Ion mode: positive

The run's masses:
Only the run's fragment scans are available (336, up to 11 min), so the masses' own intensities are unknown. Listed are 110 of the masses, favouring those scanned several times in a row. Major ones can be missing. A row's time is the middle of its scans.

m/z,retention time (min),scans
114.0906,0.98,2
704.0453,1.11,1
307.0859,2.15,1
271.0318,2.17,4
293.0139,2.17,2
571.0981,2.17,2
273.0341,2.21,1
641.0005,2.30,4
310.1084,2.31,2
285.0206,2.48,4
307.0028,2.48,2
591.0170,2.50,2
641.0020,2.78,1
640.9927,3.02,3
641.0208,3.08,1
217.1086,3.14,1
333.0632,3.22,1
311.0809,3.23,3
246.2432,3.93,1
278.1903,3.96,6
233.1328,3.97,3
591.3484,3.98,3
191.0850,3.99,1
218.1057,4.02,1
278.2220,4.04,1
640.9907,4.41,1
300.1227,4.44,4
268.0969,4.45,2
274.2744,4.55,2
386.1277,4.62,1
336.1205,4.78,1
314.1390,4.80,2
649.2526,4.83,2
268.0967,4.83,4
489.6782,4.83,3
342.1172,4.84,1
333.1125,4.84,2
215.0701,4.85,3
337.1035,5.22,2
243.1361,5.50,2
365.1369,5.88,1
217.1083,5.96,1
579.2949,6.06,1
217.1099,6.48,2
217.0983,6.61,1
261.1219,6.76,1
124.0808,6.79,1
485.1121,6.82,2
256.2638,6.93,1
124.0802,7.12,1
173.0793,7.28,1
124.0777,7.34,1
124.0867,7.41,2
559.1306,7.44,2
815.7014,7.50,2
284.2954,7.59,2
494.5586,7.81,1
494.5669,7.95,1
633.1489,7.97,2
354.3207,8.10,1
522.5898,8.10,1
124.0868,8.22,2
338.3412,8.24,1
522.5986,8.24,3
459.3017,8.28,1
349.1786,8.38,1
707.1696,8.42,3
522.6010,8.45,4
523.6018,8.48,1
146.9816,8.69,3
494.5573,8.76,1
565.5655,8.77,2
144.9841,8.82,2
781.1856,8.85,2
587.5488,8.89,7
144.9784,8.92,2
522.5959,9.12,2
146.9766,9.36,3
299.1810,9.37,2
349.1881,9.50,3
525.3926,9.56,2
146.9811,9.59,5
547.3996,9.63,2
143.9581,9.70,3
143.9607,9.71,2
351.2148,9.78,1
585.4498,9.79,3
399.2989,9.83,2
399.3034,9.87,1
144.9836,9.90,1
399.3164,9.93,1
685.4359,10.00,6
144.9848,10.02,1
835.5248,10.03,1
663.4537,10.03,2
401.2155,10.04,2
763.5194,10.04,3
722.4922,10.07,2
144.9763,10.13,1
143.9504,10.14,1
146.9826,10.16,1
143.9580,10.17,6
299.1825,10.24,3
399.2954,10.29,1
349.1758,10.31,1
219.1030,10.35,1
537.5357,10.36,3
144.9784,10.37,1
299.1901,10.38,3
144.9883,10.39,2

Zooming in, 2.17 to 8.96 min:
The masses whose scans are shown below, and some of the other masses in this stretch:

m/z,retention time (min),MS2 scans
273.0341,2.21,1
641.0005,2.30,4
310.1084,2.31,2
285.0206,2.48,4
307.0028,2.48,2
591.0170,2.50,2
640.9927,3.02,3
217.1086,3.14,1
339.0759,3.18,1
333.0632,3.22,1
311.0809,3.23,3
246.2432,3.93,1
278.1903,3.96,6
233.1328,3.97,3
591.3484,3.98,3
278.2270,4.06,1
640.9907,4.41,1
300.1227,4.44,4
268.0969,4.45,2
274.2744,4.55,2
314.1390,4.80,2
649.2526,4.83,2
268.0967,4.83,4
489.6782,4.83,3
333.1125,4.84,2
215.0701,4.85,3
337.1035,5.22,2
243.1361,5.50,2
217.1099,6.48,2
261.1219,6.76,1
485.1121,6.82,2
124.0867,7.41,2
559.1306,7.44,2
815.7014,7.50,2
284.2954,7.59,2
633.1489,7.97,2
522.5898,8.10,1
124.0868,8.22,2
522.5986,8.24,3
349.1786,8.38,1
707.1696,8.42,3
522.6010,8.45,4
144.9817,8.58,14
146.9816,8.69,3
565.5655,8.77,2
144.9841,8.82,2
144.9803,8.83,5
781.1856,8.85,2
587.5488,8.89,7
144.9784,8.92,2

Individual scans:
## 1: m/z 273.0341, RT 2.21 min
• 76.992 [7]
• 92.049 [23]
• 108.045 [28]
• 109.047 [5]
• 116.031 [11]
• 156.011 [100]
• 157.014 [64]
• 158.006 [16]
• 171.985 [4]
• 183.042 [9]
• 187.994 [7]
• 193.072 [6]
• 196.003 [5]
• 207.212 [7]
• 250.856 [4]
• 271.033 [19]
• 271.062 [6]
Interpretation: Formula: undetermined. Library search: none.

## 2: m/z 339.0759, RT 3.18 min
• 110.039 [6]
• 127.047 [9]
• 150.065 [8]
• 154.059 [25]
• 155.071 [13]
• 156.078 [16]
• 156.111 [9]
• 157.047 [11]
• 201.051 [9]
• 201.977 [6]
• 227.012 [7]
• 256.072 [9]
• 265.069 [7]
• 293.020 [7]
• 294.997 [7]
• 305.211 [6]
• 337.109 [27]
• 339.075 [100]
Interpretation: Tentative composition C13H15N4O5S+.

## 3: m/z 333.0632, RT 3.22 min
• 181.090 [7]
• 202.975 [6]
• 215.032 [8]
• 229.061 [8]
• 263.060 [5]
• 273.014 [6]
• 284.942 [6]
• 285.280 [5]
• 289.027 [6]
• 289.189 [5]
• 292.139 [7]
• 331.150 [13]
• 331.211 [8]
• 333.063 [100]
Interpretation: Tentative composition C12H14N4NaO4S+. This ion alone may not settle the call.

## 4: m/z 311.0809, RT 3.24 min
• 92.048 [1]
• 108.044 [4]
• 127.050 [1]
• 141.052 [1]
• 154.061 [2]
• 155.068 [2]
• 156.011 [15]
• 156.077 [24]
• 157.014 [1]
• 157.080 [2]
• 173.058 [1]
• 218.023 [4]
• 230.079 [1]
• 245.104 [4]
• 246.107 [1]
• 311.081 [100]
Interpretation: [M+H]+ of Sulfadimethoxine (C12H14N4O4S); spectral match. COc1cc(NS(=O)(=O)c2ccc(N)cc2)nc(OC)n1 Could also be Sulfadoxine (COc1ncnc(NS(=O)(=O)c2ccc(N)cc2)c1OC).
Assigned peaks:
- 311.081: C12H15N4O4S+ precursor
- 218.023: C6H8N3O4S+ (loss of C6H7N)
- 156.077: C6H10N3O2+
- 156.011: C6H6NO2S+
- 154.061: C6H8N3O2+
- 127.050: C5H7N2O2+
- 108.044: C6H6NO+

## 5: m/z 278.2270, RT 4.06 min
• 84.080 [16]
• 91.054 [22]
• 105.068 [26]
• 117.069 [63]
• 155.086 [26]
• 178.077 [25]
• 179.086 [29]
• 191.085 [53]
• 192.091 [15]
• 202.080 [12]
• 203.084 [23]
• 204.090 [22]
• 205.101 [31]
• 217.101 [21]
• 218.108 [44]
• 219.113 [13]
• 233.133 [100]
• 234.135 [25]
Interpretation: Formula: undetermined. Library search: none.

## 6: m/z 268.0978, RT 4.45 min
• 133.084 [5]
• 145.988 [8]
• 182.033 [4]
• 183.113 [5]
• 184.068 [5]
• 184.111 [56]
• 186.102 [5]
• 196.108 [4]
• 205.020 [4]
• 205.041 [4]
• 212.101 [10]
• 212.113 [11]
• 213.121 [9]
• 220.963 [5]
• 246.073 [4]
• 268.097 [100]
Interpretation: Ion formula C16H14NO3+; adduct and structure open. A better scan would help confirm this. Confidence 0.94.
Assigned peaks:
- 268.097: C16H14NO3+ precursor
- 184.111: C13H14N+ (loss of C3O3)

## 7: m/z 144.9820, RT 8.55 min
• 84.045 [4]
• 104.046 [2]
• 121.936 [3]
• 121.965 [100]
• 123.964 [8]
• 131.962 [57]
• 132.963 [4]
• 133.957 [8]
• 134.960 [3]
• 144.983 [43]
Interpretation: Reads as inorganic or metal-containing ion. Confidence 0.80.

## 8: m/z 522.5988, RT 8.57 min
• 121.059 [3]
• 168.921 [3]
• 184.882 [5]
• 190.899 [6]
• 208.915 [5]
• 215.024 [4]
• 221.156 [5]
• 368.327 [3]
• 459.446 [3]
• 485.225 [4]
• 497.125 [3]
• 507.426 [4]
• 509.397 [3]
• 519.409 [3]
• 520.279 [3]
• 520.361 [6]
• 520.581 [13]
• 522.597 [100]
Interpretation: Tentative composition C36H76N+. A better scan would help confirm this.

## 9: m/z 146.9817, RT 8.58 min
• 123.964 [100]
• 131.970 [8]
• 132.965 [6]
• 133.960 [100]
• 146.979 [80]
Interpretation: Reads as inorganic or metal-containing ion. A better scan would help confirm this. Confidence 0.78.

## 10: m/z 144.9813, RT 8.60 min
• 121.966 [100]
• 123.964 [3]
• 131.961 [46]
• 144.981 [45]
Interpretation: Reads as inorganic or metal-containing ion. Confidence 0.80.

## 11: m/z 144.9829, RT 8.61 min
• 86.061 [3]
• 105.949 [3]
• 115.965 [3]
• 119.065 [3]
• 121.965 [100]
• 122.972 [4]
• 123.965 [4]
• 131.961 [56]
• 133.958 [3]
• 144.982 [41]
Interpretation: Reads as inorganic or metal-containing ion. Confidence 0.80.

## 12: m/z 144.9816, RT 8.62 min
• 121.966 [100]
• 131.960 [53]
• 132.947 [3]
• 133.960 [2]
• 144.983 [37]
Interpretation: Reads as inorganic or metal-containing ion. Confidence 0.80.

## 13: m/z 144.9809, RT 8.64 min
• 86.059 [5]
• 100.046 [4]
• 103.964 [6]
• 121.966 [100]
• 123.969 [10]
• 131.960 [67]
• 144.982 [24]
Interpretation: Reads as inorganic or metal-containing ion. Confidence 0.80.

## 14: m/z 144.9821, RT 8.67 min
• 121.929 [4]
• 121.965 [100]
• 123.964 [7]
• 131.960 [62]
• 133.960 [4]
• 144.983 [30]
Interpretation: Reads as inorganic or metal-containing ion. Confidence 0.80.

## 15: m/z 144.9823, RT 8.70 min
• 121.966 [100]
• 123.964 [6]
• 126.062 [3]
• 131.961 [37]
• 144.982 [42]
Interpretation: Reads as inorganic or metal-containing ion. Confidence 0.80.

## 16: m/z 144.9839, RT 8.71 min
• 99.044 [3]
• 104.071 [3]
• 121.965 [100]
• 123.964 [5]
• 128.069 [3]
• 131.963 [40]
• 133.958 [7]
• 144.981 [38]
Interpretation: Tentative composition C5H2N2NaS+. A better scan would help confirm this. Some main peaks are unassigned, so the spectrum may be mixed.

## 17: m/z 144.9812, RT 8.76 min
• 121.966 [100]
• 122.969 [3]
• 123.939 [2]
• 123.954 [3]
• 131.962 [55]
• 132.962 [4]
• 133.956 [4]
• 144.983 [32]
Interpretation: Reads as inorganic or metal-containing ion. Confidence 0.80.

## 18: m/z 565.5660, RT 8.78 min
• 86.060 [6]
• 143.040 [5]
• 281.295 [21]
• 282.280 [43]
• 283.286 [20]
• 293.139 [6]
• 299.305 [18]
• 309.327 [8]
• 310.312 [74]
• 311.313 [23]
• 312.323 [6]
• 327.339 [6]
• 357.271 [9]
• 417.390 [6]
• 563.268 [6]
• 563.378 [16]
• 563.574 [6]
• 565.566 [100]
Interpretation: Ion formula C36H73N2O2+; adduct and structure open. A better scan would help confirm this.

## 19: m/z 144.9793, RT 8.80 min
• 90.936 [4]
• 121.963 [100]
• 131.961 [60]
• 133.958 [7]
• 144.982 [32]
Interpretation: Reads as inorganic or metal-containing ion. A better scan would help confirm this. Confidence 0.67.

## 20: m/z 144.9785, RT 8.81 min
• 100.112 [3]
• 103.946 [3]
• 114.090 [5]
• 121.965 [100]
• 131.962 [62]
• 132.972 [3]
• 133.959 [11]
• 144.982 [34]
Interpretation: Reads as inorganic or metal-containing ion. Confidence 0.80.

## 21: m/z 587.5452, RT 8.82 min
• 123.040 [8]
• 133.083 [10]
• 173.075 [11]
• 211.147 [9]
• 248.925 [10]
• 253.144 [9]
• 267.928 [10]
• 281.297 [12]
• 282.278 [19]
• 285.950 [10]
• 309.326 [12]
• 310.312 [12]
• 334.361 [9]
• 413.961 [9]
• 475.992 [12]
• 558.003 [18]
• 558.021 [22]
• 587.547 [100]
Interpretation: Tentative composition C36H72N2NaO2+. This ion alone may not settle the call.

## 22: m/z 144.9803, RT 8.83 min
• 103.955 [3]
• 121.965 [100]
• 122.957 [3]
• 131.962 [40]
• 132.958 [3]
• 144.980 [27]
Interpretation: Reads as inorganic or metal-containing ion. Confidence 0.80.

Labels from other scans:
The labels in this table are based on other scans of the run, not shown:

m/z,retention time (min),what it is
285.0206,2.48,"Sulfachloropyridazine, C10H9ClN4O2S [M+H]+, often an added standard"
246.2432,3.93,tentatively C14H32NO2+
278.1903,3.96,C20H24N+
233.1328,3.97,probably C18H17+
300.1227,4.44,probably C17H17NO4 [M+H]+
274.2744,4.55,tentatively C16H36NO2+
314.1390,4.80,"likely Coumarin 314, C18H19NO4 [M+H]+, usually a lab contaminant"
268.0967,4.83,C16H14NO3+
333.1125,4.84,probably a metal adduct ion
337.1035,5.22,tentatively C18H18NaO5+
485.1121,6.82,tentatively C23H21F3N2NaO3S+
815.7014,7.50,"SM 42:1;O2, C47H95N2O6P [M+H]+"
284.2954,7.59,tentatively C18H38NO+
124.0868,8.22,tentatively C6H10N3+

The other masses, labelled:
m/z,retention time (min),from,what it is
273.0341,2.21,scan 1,unlabelled
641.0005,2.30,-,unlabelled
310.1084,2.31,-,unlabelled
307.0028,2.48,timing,"probably [M+Na]+ of the molecule that gives 285.0206 (Sulfachloropyridazine), often an added standard"
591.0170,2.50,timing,"probably [2M+Na]+ of the molecule that gives 285.0206 (Sulfachloropyridazine), often an added standard"
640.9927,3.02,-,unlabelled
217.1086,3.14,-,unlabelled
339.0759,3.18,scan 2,tentatively C13H15N4O5S+
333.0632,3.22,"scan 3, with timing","probably [M+Na]+ of the molecule that gives 311.0809 (putatively Sulfadimethoxine or an isomer), often an added standard"
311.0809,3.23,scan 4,"putatively Sulfadimethoxine or an isomer, C12H14N4O4S [M+H]+, often an added standard"
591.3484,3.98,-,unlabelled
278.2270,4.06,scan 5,unlabelled
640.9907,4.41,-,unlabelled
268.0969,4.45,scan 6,probably C16H14NO3+
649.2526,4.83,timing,"probably [2M+Na]+ of the molecule that gives 314.1390 (likely Coumarin 314), usually a lab contaminant"
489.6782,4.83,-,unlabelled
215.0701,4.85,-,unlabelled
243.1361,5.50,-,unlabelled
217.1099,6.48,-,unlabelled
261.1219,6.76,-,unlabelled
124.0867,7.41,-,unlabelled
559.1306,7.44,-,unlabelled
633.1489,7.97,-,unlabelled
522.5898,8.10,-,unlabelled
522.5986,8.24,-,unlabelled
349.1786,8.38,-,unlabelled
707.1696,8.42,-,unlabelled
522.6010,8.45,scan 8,tentatively C36H76N+
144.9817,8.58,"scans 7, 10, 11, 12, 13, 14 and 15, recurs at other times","probably an inorganic or metal-containing ion (perhaps background, or a peak's tail)"
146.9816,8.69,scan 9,probably an inorganic or metal-containing ion
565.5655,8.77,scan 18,probably C36H73N2O2+
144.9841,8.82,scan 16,tentatively C5H2N2NaS+ (the spectrum may be mixed)
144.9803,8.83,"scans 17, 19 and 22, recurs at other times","probably an inorganic or metal-containing ion (perhaps background, or a peak's tail)"
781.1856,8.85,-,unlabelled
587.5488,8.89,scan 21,tentatively C36H72N2NaO2+
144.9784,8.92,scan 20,probably an inorganic or metal-containing ion

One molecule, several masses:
- At 2.48 min, 3 masses probably come from one molecule, Sulfachloropyridazine (C10H9ClN4O2S), often an added standard: 285.0206 [M+H]+, 307.0028 [M+Na]+ and 591.0170 [2M+Na]+.
- At 3.23 min, 2 masses probably come from one molecule, putatively Sulfadimethoxine or an isomer (C12H14N4O4S), often an added standard: 311.0809 [M+H]+ and 333.0632 [M+Na]+.
- At 4.80 min, 2 masses probably come from one molecule, likely Coumarin 314 (C18H19NO4), usually a lab contaminant: 314.1390 [M+H]+ and 649.2526 [2M+Na]+.